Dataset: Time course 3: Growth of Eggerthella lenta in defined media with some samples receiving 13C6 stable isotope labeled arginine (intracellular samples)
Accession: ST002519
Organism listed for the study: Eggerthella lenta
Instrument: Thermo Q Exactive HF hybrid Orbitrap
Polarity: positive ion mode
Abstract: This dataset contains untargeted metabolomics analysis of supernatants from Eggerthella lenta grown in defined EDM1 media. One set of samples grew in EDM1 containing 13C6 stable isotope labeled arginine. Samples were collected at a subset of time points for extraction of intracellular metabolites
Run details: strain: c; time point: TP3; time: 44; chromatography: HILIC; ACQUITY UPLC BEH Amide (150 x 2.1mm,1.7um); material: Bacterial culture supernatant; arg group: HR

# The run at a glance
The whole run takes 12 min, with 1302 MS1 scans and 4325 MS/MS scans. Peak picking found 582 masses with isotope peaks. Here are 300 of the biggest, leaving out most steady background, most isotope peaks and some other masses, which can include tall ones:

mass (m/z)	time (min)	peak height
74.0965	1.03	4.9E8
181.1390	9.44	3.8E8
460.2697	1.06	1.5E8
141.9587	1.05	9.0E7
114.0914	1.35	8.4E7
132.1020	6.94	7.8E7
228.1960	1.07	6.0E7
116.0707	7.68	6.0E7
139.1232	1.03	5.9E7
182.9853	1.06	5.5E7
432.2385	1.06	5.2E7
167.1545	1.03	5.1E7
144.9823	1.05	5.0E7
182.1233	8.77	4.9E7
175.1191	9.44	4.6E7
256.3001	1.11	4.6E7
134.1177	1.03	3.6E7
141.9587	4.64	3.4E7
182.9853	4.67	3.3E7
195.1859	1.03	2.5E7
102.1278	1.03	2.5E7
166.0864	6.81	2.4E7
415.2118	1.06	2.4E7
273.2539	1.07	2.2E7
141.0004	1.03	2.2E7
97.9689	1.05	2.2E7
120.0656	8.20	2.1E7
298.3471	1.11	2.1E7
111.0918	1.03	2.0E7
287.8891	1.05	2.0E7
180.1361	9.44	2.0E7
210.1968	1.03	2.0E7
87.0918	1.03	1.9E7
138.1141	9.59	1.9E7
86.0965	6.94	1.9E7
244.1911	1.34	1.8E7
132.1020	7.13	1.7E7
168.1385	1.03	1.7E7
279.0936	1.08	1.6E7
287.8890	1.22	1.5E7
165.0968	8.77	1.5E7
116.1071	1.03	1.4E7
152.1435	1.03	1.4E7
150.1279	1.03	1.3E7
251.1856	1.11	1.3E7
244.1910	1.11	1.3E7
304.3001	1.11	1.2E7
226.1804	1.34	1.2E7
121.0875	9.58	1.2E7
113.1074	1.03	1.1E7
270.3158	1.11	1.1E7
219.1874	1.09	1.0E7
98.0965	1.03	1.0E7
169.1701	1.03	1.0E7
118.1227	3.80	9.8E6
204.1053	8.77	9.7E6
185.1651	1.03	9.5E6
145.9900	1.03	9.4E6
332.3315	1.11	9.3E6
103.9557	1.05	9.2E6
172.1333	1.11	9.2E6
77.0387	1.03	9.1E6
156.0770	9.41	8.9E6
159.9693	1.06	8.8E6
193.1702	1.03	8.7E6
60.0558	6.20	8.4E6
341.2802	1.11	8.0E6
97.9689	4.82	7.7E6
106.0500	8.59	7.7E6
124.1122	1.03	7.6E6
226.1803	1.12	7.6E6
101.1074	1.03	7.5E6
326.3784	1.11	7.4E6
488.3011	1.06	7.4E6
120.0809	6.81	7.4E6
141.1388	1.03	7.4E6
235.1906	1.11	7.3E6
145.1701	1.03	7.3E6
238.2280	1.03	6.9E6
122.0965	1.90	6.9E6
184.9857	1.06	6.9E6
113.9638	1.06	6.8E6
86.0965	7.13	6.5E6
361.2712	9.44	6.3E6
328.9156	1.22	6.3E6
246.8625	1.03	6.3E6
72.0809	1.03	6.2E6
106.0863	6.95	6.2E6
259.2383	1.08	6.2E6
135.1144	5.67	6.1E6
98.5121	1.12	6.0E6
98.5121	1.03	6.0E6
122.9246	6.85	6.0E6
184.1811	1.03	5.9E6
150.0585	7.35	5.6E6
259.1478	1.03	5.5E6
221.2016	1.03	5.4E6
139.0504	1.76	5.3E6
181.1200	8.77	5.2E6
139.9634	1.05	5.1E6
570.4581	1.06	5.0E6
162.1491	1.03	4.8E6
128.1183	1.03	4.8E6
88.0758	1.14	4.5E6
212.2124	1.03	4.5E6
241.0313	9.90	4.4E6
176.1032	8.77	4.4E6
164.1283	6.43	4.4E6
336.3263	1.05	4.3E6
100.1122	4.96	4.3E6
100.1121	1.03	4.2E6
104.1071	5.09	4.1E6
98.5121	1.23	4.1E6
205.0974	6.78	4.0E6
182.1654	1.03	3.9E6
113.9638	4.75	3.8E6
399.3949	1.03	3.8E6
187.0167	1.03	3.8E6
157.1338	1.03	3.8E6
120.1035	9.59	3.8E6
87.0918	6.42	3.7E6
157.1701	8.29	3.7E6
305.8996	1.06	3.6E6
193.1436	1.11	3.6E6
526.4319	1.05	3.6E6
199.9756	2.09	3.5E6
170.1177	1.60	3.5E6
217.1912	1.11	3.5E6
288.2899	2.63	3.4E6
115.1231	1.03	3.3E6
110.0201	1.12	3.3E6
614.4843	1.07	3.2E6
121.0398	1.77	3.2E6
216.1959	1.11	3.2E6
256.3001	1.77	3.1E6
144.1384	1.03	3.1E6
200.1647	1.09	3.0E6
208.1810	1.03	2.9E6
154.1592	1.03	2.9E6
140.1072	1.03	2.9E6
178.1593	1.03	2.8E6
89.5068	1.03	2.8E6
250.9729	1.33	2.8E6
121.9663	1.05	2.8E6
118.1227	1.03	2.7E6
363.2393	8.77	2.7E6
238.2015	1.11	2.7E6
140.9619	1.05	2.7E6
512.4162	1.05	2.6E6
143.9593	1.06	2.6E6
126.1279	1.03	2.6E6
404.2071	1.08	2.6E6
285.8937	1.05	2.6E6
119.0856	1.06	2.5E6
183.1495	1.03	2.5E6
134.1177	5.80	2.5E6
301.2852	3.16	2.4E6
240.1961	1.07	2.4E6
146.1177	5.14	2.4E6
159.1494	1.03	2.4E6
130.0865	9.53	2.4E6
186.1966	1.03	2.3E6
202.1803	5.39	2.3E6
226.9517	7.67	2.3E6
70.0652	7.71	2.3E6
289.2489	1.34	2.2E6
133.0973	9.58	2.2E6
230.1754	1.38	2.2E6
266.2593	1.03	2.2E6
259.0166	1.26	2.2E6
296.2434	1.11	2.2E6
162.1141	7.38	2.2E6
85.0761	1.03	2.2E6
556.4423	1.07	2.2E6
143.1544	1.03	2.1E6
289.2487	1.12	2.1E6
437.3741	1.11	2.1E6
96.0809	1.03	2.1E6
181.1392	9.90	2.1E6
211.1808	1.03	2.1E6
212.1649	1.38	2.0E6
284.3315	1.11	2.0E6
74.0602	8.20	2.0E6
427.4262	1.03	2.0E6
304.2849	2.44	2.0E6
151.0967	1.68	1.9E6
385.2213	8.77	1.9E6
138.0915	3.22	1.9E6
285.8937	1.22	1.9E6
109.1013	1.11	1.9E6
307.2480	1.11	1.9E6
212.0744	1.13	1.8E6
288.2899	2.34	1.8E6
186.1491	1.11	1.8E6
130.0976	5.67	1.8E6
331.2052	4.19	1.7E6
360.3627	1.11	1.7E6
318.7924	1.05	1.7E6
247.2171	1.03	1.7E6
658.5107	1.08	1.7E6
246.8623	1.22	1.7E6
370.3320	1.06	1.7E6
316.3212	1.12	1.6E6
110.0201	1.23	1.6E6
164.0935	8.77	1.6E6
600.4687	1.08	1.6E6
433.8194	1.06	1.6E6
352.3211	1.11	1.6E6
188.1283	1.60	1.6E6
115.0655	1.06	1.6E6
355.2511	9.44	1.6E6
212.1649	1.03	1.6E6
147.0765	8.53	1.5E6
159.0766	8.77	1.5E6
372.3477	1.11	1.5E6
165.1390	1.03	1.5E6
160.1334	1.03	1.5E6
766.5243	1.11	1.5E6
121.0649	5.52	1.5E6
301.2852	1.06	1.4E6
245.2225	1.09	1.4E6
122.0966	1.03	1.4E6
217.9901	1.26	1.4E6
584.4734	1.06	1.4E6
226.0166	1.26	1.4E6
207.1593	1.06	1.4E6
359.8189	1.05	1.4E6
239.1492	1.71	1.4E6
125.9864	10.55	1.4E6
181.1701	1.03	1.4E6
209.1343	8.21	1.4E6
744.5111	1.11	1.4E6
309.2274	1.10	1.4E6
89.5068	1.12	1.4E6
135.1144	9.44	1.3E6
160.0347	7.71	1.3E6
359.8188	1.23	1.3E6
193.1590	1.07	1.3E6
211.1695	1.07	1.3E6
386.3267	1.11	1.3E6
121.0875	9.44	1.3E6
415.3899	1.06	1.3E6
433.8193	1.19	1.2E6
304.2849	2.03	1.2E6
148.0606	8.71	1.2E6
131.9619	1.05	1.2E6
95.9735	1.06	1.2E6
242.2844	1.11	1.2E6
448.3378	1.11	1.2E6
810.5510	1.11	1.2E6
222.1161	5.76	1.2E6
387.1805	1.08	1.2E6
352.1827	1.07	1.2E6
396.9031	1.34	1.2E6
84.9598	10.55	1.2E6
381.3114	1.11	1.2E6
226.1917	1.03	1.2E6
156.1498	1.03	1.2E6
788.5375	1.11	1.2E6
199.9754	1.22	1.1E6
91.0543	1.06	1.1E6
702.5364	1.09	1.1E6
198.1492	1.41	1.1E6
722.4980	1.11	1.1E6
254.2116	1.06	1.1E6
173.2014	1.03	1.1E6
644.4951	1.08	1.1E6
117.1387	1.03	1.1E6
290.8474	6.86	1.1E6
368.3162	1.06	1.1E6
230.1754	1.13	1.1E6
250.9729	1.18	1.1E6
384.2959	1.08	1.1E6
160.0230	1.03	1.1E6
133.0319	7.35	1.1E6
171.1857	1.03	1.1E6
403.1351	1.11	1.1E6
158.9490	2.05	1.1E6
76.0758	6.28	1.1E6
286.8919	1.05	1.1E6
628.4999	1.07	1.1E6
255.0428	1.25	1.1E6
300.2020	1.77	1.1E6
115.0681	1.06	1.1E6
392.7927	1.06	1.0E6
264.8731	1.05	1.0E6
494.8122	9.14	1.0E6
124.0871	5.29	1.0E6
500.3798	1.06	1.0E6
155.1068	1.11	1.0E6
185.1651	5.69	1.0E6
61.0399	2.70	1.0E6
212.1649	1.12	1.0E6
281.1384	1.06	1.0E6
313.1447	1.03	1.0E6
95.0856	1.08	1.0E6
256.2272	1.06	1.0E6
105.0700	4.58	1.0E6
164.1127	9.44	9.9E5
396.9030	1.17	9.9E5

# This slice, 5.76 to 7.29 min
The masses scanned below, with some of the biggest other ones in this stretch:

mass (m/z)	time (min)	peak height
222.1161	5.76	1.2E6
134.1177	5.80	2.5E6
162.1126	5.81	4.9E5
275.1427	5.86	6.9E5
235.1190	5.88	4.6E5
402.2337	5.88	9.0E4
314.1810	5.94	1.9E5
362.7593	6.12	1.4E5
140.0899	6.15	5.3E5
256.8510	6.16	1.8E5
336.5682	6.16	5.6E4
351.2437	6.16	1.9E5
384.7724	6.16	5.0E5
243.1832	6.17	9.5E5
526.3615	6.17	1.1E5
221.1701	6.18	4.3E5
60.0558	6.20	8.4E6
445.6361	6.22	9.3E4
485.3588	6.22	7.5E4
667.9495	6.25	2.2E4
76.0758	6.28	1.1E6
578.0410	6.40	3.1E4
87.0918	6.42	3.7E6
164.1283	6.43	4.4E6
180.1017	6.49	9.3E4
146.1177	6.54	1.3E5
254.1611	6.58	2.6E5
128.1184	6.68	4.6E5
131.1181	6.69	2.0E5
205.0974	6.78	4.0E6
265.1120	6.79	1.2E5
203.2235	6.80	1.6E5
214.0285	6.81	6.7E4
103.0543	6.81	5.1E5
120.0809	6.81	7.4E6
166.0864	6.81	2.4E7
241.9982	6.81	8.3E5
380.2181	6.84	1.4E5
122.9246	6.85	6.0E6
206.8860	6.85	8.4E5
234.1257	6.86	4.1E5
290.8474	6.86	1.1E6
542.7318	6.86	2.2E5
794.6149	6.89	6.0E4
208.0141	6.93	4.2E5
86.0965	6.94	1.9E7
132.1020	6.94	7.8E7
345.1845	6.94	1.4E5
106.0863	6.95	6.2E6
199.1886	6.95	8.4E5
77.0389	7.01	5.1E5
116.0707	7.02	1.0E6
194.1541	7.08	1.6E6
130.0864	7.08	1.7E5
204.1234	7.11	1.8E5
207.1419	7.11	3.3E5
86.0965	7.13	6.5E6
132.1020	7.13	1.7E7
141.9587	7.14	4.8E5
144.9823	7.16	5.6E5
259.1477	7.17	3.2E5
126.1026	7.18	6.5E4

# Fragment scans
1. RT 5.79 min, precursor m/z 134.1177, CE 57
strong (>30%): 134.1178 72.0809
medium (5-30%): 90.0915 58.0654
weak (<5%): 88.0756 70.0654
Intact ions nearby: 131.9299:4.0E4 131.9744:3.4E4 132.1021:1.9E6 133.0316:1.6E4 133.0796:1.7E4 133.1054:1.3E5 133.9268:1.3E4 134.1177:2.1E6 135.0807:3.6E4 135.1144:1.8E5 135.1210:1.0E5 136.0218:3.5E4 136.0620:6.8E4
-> Ion formula C6H16NO2+; adduct and structure open. (p = 1.00).
Peaks:
- m/z 134.1178 C6H16NO2+ (precursor)
- m/z 90.0915 C4H12NO+ (C2H4O lost)
- m/z 88.0756 C4H10NO+ (C2H6O lost)
- m/z 72.0809 C4H10N+ (C2H6O2 lost)
- m/z 70.0654 C4H8N+
- m/z 58.0654 C3H8N+ (C3H8O2 lost)

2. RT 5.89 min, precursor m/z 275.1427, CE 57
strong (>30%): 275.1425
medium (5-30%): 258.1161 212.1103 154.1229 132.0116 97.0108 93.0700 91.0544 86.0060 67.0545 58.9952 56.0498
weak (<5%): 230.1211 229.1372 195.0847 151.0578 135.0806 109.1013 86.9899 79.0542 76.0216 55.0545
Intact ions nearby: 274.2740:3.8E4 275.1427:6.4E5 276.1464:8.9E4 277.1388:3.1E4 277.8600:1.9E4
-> Likely formula C12H22N2O3S ([M+H]+, ion C12H23N2O3S+). (p = 0.76).
Peaks:
- m/z 275.1425 C12H23N2O3S+ (precursor)
- m/z 258.1161 C12H20NO3S+ (NH3 lost)
- m/z 230.1211 C11H20NO2S+ (CH3NO lost)
- m/z 229.1372 C11H21N2OS+ (CH2O2 lost)
- m/z 212.1103 C11H18NOS+ (CH5NO2 lost)
- m/z 195.0847 C11H15OS+
- m/z 154.1229 C9H16NO+ (C3H7NO2S lost)
- m/z 151.0578 C9H11S+
- m/z 135.0806 C9H11O+
- m/z 132.0116 C4H6NO2S+ (C8H17NO lost)
- m/z 109.1013 C8H13+ (C4H10N2O3S lost)
- m/z 97.0108 C5H5S+ (C7H18N2O3 lost)
- m/z 93.0700 C7H9+ (C5H14N2O3S lost)
- m/z 91.0544 C7H7+
- m/z 86.9899 C3H3OS+ (C9H20N2O2 lost)
- m/z 86.0060 C3H4NS+ (C9H19NO3 lost)
- m/z 79.0542 C6H7+ (C6H16N2O3S lost)
- m/z 76.0216 C2H6NS+ (C10H17NO3 lost)
- m/z 67.0545 C5H7+
- m/z 58.9952 C2H3S+
- m/z 56.0498 C3H6N+
- m/z 55.0545 C4H7+
Candidates for C12H22N2O3S [M+H]+, with the chance of each:
- NC(=O)CCCCCCCC1NC(C(=O)O)CS1 (in silico) (19%)
- none of these (81%)

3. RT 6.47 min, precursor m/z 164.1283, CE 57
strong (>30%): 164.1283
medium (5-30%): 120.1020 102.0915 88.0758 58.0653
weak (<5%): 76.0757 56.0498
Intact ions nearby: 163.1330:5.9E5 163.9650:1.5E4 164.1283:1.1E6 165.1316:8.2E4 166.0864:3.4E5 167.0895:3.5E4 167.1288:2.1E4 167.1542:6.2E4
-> Ion formula C7H18NO3+; adduct and structure open. (p = 1.00).
Peaks:
- m/z 164.1283 C7H18NO3+ (precursor)
- m/z 120.1020 C5H14NO2+ (C2H4O lost)
- m/z 102.0915 C5H12NO+ (C2H6O2 lost)
- m/z 88.0758 C4H10NO+ (C3H8O2 lost)
- m/z 76.0757 C3H10NO+ (C4H8O2 lost)
- m/z 58.0653 C3H8N+ (C4H10O3 lost)
- m/z 56.0498 C3H6N+

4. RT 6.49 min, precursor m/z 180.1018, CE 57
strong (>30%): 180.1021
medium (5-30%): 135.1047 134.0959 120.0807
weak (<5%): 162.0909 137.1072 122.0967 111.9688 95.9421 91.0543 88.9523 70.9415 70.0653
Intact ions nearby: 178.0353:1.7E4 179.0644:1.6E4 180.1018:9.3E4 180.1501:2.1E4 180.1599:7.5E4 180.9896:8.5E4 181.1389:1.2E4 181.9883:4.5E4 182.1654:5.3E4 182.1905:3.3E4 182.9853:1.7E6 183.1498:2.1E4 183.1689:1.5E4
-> Ion formula C10H14NO2+; adduct and structure open. (p = 1.00).
Peaks:
- m/z 180.1021 C10H14NO2+ (precursor)
- m/z 162.0909 C10H12NO+ (H2O lost)
- m/z 135.1047 C9H13N+•
- m/z 134.0959 C9H12N+ (CH2O2 lost)
- m/z 122.0967 C8H12N+ (C2H2O2 lost)
- m/z 120.0807 C8H10N+ (C2H4O2 lost)
- m/z 91.0543 C7H7+ (C3H7NO2 lost)
- m/z 70.0653 C4H8N+ (C6H6O2 lost)

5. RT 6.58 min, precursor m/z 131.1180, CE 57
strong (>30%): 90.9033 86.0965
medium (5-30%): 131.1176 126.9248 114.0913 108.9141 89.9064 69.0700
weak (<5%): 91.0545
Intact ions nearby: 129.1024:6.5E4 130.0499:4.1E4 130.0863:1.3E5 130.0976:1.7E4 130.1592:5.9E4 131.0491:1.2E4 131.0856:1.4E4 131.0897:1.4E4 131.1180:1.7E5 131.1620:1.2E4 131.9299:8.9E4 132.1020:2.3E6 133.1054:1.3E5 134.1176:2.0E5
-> Likely formula C6H14N2O ([M+H]+, ion C6H15N2O+). (p = 0.98).
Peaks:
- m/z 131.1176 C6H15N2O+ (precursor)
- m/z 114.0913 C6H12NO+ (NH3 lost)
- m/z 86.0965 C5H12N+ (CH3NO lost)
- m/z 69.0700 C5H9+ (CH6N2O lost)
Candidates for C6H14N2O [M+H]+, with the chance of each:
- isoleucinamide, CCC(C)C(N)C(N)=O (7%)
- N-(5-aminopentyl)formamide, NCCCCCNC=O (4%)
- CC(C)CC(N)C(N)=O (4%)
- none of these (85%)

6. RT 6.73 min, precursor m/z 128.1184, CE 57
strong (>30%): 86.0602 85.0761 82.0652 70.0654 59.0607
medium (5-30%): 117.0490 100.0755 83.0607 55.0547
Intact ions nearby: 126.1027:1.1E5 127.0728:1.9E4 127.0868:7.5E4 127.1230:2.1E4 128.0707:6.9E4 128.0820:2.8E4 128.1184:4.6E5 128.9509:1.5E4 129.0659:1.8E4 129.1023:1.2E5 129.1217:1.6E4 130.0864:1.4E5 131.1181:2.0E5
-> Ion formula C6H14N3+; adduct and structure open. (p = 1.00).
Peaks:
- m/z 85.0761 C4H9N2+ (C2H5N lost)
- m/z 83.0607 C4H7N2+ (C2H7N lost)
- m/z 82.0652 C5H8N+ (CH6N2 lost)
- m/z 70.0654 C4H8N+ (C2H6N2 lost)
- m/z 59.0607 C2H7N2+ (C4H7N lost)
- m/z 55.0547 C4H7+ (C2H7N3 lost)

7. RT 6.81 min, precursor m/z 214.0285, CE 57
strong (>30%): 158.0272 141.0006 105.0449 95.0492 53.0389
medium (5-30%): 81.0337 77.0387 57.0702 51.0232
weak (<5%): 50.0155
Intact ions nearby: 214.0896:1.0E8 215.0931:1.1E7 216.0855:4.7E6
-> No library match. No confident formula. Low-mass fragments fit 105.0449 C6H5N2+, 95.0492 C6H7O+, 81.0337 C5H5O+, 77.0387 C6H5+, 53.0389 C4H5+, 51.0232 C4H3+. The spectrum may be mixed.

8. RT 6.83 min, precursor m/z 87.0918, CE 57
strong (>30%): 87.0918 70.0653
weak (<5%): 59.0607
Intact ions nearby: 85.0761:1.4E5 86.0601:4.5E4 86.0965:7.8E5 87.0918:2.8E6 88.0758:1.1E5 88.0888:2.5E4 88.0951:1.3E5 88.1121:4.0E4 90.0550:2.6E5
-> [M+H]+ of C4H10N2; best candidate, uncertain: Piperazine, C1CNCCN1. (p = 0.69).
Peaks:
- m/z 87.0918 C4H11N2+ (precursor)
- m/z 70.0653 C4H8N+ (NH3 lost)
- m/z 59.0607 C2H7N2+ (C2H4 lost)
Candidates for C4H10N2 [M+H]+, with the chance of each:
- Piperazine, C1CNCCN1 (69%)
- pyrrolidin-3-amine, NC1CCNC1 (4%)
- none of these (27%)

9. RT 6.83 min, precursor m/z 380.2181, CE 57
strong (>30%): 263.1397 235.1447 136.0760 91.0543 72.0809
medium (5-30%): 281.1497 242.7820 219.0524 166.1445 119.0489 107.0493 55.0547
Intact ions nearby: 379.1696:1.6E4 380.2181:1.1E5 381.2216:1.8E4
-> Likely formula C19H29N3O5 ([M+H]+, ion C19H30N3O5+). (p = 0.97).
Peaks:
- m/z 281.1497 C14H21N2O4+ (C5H9NO lost)
- m/z 263.1397 C14H19N2O3+ (C5H11NO2 lost)
- m/z 235.1447 C13H19N2O2+ (C6H11NO3 lost)
- m/z 136.0760 C8H10NO+
- m/z 119.0489 C8H7O+
- m/z 107.0493 C7H7O+
- m/z 91.0543 C7H7+
- m/z 72.0809 C4H10N+
- m/z 55.0547 C4H7+
Candidates for C19H29N3O5 [M+H]+, with the chance of each:
- Val-tyr-val, CC(C)C(N)C(=O)NC(Cc1ccc(O)cc1)C(=O)NC(C(=O)O)C(C)C (23%)
- Tyr-Val-Val, CC(C)C(NC(=O)C(NC(=O)C(N)Cc1ccc(O)cc1)C(C)C)C(=O)O (7%)
- none of these (70%)

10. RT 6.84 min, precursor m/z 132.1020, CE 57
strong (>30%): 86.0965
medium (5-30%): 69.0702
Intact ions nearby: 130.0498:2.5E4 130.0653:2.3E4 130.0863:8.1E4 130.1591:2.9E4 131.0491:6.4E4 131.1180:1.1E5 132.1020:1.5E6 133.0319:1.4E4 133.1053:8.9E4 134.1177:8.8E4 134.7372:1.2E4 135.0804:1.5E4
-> Likely formula C6H13NO2 ([M+H]+, ion C6H14NO2+). (p = 0.77). Class: Carboxylic acids and derivatives.
Peaks:
- m/z 86.0965 C5H12N+ (CH2O2 lost)
- m/z 69.0702 C5H9+ (CH5NO2 lost)
Candidates for C6H13NO2 [M+H]+, with the chance of each:
- Leucine, CC(C)CC(N)C(=O)O (32%)
- Isoleucine, CCC(C)C(N)C(=O)O (11%)
- Norleucine, CCCCC(N)C(=O)O (4%)
- none of these (53%)

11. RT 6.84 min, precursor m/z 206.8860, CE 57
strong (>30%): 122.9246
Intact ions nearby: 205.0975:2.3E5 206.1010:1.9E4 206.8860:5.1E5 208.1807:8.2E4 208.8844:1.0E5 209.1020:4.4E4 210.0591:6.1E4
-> Likely inorganic or metal-containing ion. This scan alone may not settle the call. (p = 0.78)

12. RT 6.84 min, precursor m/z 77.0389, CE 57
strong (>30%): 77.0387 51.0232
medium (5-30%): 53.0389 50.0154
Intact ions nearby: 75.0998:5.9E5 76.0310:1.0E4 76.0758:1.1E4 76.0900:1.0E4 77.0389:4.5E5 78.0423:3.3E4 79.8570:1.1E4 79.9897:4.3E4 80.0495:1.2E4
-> Ion formula probably C6H5+. May be an in-source fragment. (p = 0.67).
Peaks:
- m/z 77.0387 C6H5+ (precursor)
- m/z 51.0232 C4H3+ (C2H2 lost)
- m/z 50.0154 C4H2+•

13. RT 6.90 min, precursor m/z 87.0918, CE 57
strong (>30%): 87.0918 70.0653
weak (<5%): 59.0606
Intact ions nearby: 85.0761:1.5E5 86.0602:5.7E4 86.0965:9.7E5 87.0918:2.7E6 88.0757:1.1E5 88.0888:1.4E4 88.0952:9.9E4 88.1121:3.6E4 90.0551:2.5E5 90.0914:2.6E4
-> [M+H]+ of C4H10N2; best candidate, uncertain: Piperazine, C1CNCCN1. (p = 0.69).
Peaks:
- m/z 87.0918 C4H11N2+ (precursor)
- m/z 70.0653 C4H8N+ (NH3 lost)
- m/z 59.0606 C2H7N2+ (C2H4 lost)
Candidates for C4H10N2 [M+H]+, with the chance of each:
- Piperazine, C1CNCCN1 (69%)
- pyrrolidin-3-amine, NC1CCNC1 (4%)
- none of these (27%)

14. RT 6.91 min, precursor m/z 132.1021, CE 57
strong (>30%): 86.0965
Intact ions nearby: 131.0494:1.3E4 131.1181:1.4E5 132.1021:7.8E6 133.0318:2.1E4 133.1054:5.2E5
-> [M+H]+ of C6H13NO2; a weak lead is Isoleucine, CCC(C)C(N)C(=O)O or something close to it. (p = 0.53).
Peaks:
- m/z 86.0965 C5H12N+ (CH2O2 lost)

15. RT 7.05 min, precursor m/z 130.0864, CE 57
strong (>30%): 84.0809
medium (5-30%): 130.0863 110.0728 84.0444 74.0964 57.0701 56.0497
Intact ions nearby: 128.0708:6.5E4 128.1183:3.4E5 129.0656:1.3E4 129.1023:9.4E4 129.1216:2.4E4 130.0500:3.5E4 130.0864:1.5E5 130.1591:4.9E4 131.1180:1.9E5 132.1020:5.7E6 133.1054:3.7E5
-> [M+H]+ of Pipecolic acid (C6H11NO2); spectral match. O=C(O)C1CCCCN1 No standard was run, so an isomer is possible.
Peaks:
- m/z 130.0863 C6H12NO2+ (precursor)
- m/z 84.0809 C5H10N+ tetrahydropyridinium (piperidine type)
- m/z 84.0444 C4H6NO+ (C2H6O lost)
- m/z 74.0964 C4H12N+ (C2O2 lost)
- m/z 57.0701 C4H9+ (C2H3NO2 lost)
- m/z 56.0497 C3H6N+ (C3H6O2 lost)

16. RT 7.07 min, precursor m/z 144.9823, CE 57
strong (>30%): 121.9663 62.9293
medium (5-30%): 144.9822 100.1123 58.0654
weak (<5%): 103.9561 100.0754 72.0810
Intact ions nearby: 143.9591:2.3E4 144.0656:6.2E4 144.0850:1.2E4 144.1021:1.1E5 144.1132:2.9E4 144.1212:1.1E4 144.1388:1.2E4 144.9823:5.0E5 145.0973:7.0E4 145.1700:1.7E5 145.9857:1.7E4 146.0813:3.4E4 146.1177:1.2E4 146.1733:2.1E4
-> Likely inorganic or metal-containing ion. (p = 0.80)

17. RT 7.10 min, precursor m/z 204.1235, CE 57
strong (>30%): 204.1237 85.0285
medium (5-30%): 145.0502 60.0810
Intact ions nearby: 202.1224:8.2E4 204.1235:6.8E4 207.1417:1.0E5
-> Ion formula C9H18NO4+; adduct and structure open. (p = 1.00). Class: Carboxylic acids and derivatives.
Peaks:
- m/z 204.1237 C9H18NO4+ (precursor)
- m/z 145.0502 C6H9O4+ (C3H9N lost)
- m/z 85.0285 C4H5O2+ (C5H13NO2 lost)
- m/z 60.0810 C3H10N+ (C6H8O4 lost)

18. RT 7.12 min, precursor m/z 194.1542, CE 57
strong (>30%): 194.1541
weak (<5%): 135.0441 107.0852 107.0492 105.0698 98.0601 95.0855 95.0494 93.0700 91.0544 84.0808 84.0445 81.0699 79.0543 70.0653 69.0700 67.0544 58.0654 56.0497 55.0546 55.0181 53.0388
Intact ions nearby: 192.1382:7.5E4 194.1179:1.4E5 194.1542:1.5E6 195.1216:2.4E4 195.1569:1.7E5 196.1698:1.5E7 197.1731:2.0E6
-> Likely formula C12H19NO ([M+H]+, ion C12H20NO+). (p = 0.75).
Peaks:
- m/z 194.1541 C12H20NO+ (precursor)
- m/z 107.0852 C8H11+ (C4H9NO lost)
- m/z 107.0492 C7H7O+ (C5H13N lost)
- m/z 105.0698 C8H9+ (C4H11NO lost)
- m/z 98.0601 C5H8NO+ (C7H12 lost)
- m/z 95.0855 C7H11+ (C5H9NO lost)
- m/z 95.0494 C6H7O+ (C6H13N lost)
- m/z 93.0700 C7H9+ (C5H11NO lost)
- m/z 91.0544 C7H7+ (C5H13NO lost)
- m/z 84.0808 C5H10N+ (C7H10O lost)
- m/z 84.0445 C4H6NO+ (C8H14 lost)
- m/z 81.0699 C6H9+ (C6H11NO lost)
- m/z 79.0543 C6H7+ (C6H13NO lost)
- m/z 70.0653 C4H8N+ (C8H12O lost)
- m/z 69.0700 C5H9+ (C7H11NO lost)
- m/z 67.0544 C5H7+ (C7H13NO lost)
- m/z 58.0654 C3H8N+ (C9H12O lost)
- m/z 56.0497 C3H6N+ (C9H14O lost)
- m/z 55.0546 C4H7+ (C8H13NO lost)
- m/z 55.0181 C3H3O+ (C9H17N lost)
- m/z 53.0388 C4H5+ (C8H15NO lost)
Candidates for C12H19NO [M+H]+, with the chance of each:
- 1-azatricyclo[7.3.1.05,13]tridecan-2-one, O=C1CCC2CCCC3CCCN1C32 (17%)
- none of these (83%)

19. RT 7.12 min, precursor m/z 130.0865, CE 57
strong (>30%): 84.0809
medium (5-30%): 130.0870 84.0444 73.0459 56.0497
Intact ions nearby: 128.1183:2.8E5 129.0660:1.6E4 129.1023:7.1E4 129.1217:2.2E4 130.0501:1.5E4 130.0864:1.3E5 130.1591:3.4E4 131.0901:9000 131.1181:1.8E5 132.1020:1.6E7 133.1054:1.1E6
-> [M+H]+ of C6H11NO2; best candidate, uncertain: Pipecolic acid, O=C(O)C1CCCCN1. (p = 0.69). Class: Carboxylic acids and derivatives.
Peaks:
- m/z 130.0870 C6H12NO2+ (precursor)
- m/z 84.0809 C5H10N+ (CH2O2 lost)
- m/z 84.0444 C4H6NO+ (C2H6O lost)
- m/z 56.0497 C3H6N+ (C3H6O2 lost)
Candidates for C6H11NO2 [M+H]+, with the chance of each:
- Pipecolic acid, O=C(O)C1CCCCN1 (69%)
- none of these (31%)

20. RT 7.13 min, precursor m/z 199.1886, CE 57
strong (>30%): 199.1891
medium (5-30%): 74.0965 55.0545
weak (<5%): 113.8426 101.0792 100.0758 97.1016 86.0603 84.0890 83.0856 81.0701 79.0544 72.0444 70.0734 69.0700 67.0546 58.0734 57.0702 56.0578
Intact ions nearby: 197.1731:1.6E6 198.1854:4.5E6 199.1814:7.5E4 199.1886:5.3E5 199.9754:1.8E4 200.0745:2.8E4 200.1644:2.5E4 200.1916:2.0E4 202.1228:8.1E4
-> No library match. No confident formula. Low-mass fragments fit 74.0965 C4H12N+.

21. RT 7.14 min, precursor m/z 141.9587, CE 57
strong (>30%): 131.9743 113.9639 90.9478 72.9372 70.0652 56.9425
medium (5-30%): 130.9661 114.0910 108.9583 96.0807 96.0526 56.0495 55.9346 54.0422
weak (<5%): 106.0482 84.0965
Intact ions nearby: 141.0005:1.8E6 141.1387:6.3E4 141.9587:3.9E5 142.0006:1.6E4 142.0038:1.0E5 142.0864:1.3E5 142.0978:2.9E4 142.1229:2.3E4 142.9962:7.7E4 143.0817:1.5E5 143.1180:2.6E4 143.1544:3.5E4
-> Likely inorganic or metal-containing ion. (p = 0.80)

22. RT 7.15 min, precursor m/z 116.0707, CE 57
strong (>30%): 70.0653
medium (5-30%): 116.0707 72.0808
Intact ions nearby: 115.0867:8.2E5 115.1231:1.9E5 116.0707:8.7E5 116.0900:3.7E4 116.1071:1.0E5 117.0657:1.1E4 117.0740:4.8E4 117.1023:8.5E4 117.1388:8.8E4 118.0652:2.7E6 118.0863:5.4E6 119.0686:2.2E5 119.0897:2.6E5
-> Likely formula C5H9NO2 ([M+H]+, ion C5H10NO2+). (p = 0.72). Class: Carboxylic acids and derivatives.
Peaks:
- m/z 116.0707 C5H10NO2+ (precursor)
- m/z 72.0808 C4H10N+ (CO2 lost)
- m/z 70.0653 C4H8N+ (CH2O2 lost)
Candidates for C5H9NO2 [M+H]+, with the chance of each:
- Proline, O=C(O)C1CCCN1 (32%)
- none of these (68%)

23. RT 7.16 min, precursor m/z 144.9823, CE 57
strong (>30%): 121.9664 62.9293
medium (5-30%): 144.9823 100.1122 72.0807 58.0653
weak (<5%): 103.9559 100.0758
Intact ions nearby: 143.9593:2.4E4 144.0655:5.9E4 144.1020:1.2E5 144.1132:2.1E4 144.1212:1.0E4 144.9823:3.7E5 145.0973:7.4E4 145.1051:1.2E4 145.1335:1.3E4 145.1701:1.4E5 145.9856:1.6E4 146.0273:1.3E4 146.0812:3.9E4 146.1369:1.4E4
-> Likely inorganic or metal-containing ion. This scan alone may not settle the call. (p = 0.78)

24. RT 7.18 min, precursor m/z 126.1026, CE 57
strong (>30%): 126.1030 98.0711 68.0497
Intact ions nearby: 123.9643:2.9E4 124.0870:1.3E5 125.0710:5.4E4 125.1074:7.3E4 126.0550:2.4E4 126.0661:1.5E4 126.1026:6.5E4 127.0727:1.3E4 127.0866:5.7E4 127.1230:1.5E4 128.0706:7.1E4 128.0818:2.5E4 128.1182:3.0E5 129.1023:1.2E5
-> Likely formula C6H11N3 ([M+H]+, ion C6H12N3+). (p = 0.97).
Peaks:
- m/z 126.1030 C6H12N3+ (precursor)
- m/z 98.0711 C4H8N3+ (C2H4 lost)
- m/z 68.0497 C4H6N+ (C2H6N2 lost)
Candidates for C6H11N3 [M+H]+, with the chance of each:
- 1-Methylhistamine, Cn1cnc(CCN)c1 (14%)
- none of these (86%)

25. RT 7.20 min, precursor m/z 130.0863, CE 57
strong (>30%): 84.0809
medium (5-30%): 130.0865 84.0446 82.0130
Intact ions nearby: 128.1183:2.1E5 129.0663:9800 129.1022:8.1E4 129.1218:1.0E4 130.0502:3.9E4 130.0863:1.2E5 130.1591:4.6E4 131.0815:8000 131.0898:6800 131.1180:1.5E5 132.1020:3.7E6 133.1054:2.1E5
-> Likely formula C6H11NO2 ([M+H]+, ion C6H12NO2+). (p = 0.77).
Peaks:
- m/z 130.0865 C6H12NO2+ (precursor)
- m/z 84.0809 C5H10N+ (CH2O2 lost)
- m/z 84.0446 C4H6NO+ (C2H6O lost)

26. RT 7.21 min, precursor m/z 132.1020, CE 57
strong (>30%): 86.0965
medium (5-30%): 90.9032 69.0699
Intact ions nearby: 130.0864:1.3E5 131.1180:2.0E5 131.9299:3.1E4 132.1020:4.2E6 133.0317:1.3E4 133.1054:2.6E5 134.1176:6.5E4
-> Likely formula C6H13NO2 ([M+H]+, ion C6H14NO2+). (p = 0.86).
Peaks:
- m/z 86.0965 C5H12N+ (CH2O2 lost)
- m/z 69.0699 C5H9+ (CH5NO2 lost)
Candidates for C6H13NO2 [M+H]+, with the chance of each:
- Norleucine, CCCCC(N)C(=O)O (27%)
- Leucine, CC(C)CC(N)C(=O)O (9%)
- none of these (64%)

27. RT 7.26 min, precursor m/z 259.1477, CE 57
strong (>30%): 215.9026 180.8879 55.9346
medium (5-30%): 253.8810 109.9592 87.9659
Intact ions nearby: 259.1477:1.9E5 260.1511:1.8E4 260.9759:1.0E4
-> Likely inorganic or metal-containing ion. This scan alone may not settle the call. (p = 0.78)

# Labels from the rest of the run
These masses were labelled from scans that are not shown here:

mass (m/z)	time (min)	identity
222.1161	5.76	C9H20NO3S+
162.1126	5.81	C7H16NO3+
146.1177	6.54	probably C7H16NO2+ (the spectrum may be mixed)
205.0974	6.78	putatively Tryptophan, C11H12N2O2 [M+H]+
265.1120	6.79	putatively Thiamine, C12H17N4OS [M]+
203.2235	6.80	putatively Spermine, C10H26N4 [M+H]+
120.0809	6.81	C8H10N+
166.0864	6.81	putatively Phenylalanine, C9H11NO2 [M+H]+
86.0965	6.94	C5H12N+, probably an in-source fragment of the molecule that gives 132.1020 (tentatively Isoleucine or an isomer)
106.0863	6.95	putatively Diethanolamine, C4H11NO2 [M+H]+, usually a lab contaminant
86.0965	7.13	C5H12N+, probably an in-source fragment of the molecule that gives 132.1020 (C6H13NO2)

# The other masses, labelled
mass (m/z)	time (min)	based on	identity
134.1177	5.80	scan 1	C6H16NO2+
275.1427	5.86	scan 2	probably C12H22N2O3S [M+H]+
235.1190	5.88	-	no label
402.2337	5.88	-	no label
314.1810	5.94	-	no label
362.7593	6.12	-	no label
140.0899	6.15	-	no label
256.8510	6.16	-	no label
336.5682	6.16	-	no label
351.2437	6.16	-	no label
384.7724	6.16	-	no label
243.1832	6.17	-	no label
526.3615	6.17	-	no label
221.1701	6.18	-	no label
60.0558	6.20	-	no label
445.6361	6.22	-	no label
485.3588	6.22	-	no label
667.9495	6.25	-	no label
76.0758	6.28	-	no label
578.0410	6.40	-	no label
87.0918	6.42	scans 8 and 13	tentatively Piperazine, C4H10N2 [M+H]+
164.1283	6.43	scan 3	C7H18NO3+
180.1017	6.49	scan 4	C10H14NO2+
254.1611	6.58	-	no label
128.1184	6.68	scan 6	C6H14N3+
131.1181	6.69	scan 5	probably C6H14N2O [M+H]+
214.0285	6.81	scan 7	no label
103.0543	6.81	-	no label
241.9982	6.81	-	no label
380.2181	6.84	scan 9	probably C19H29N3O5 [M+H]+
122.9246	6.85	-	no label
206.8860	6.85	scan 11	probably an inorganic or metal-containing ion
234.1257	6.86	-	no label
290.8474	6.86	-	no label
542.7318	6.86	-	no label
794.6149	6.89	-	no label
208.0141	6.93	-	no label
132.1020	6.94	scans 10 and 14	tentatively Isoleucine or an isomer, C6H13NO2 [M+H]+
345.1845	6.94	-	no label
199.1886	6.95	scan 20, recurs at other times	no label (perhaps background, or a peak's tail)
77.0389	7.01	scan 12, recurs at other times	tentatively C6H5+ (perhaps background, or a peak's tail)
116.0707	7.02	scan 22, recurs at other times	probably C5H9NO2 [M+H]+ (perhaps background, or a peak's tail)
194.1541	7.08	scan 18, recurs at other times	probably C12H19NO [M+H]+ (perhaps background, or a peak's tail)
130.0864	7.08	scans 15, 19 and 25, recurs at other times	putatively Pipecolic acid, C6H11NO2 [M+H]+ (perhaps background, or a peak's tail)
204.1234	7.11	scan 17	C9H18NO4+
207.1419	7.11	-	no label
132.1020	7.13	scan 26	probably C6H13NO2 [M+H]+
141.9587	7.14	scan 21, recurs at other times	probably an inorganic or metal-containing ion (perhaps background, or a peak's tail)
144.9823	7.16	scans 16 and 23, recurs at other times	probably an inorganic or metal-containing ion (perhaps background, or a peak's tail)
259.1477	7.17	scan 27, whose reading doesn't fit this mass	no label
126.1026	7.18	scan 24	probably C6H11N3 [M+H]+

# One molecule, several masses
- At 6.94 min, 2 masses probably come from one molecule, tentatively Isoleucine or an isomer (C6H13NO2): 132.1020 [M+H]+ and 86.0965 fragment.
- At 7.13 min, 2 masses probably come from one molecule, C6H13NO2: 132.1020 [M+H]+ and 86.0965 fragment.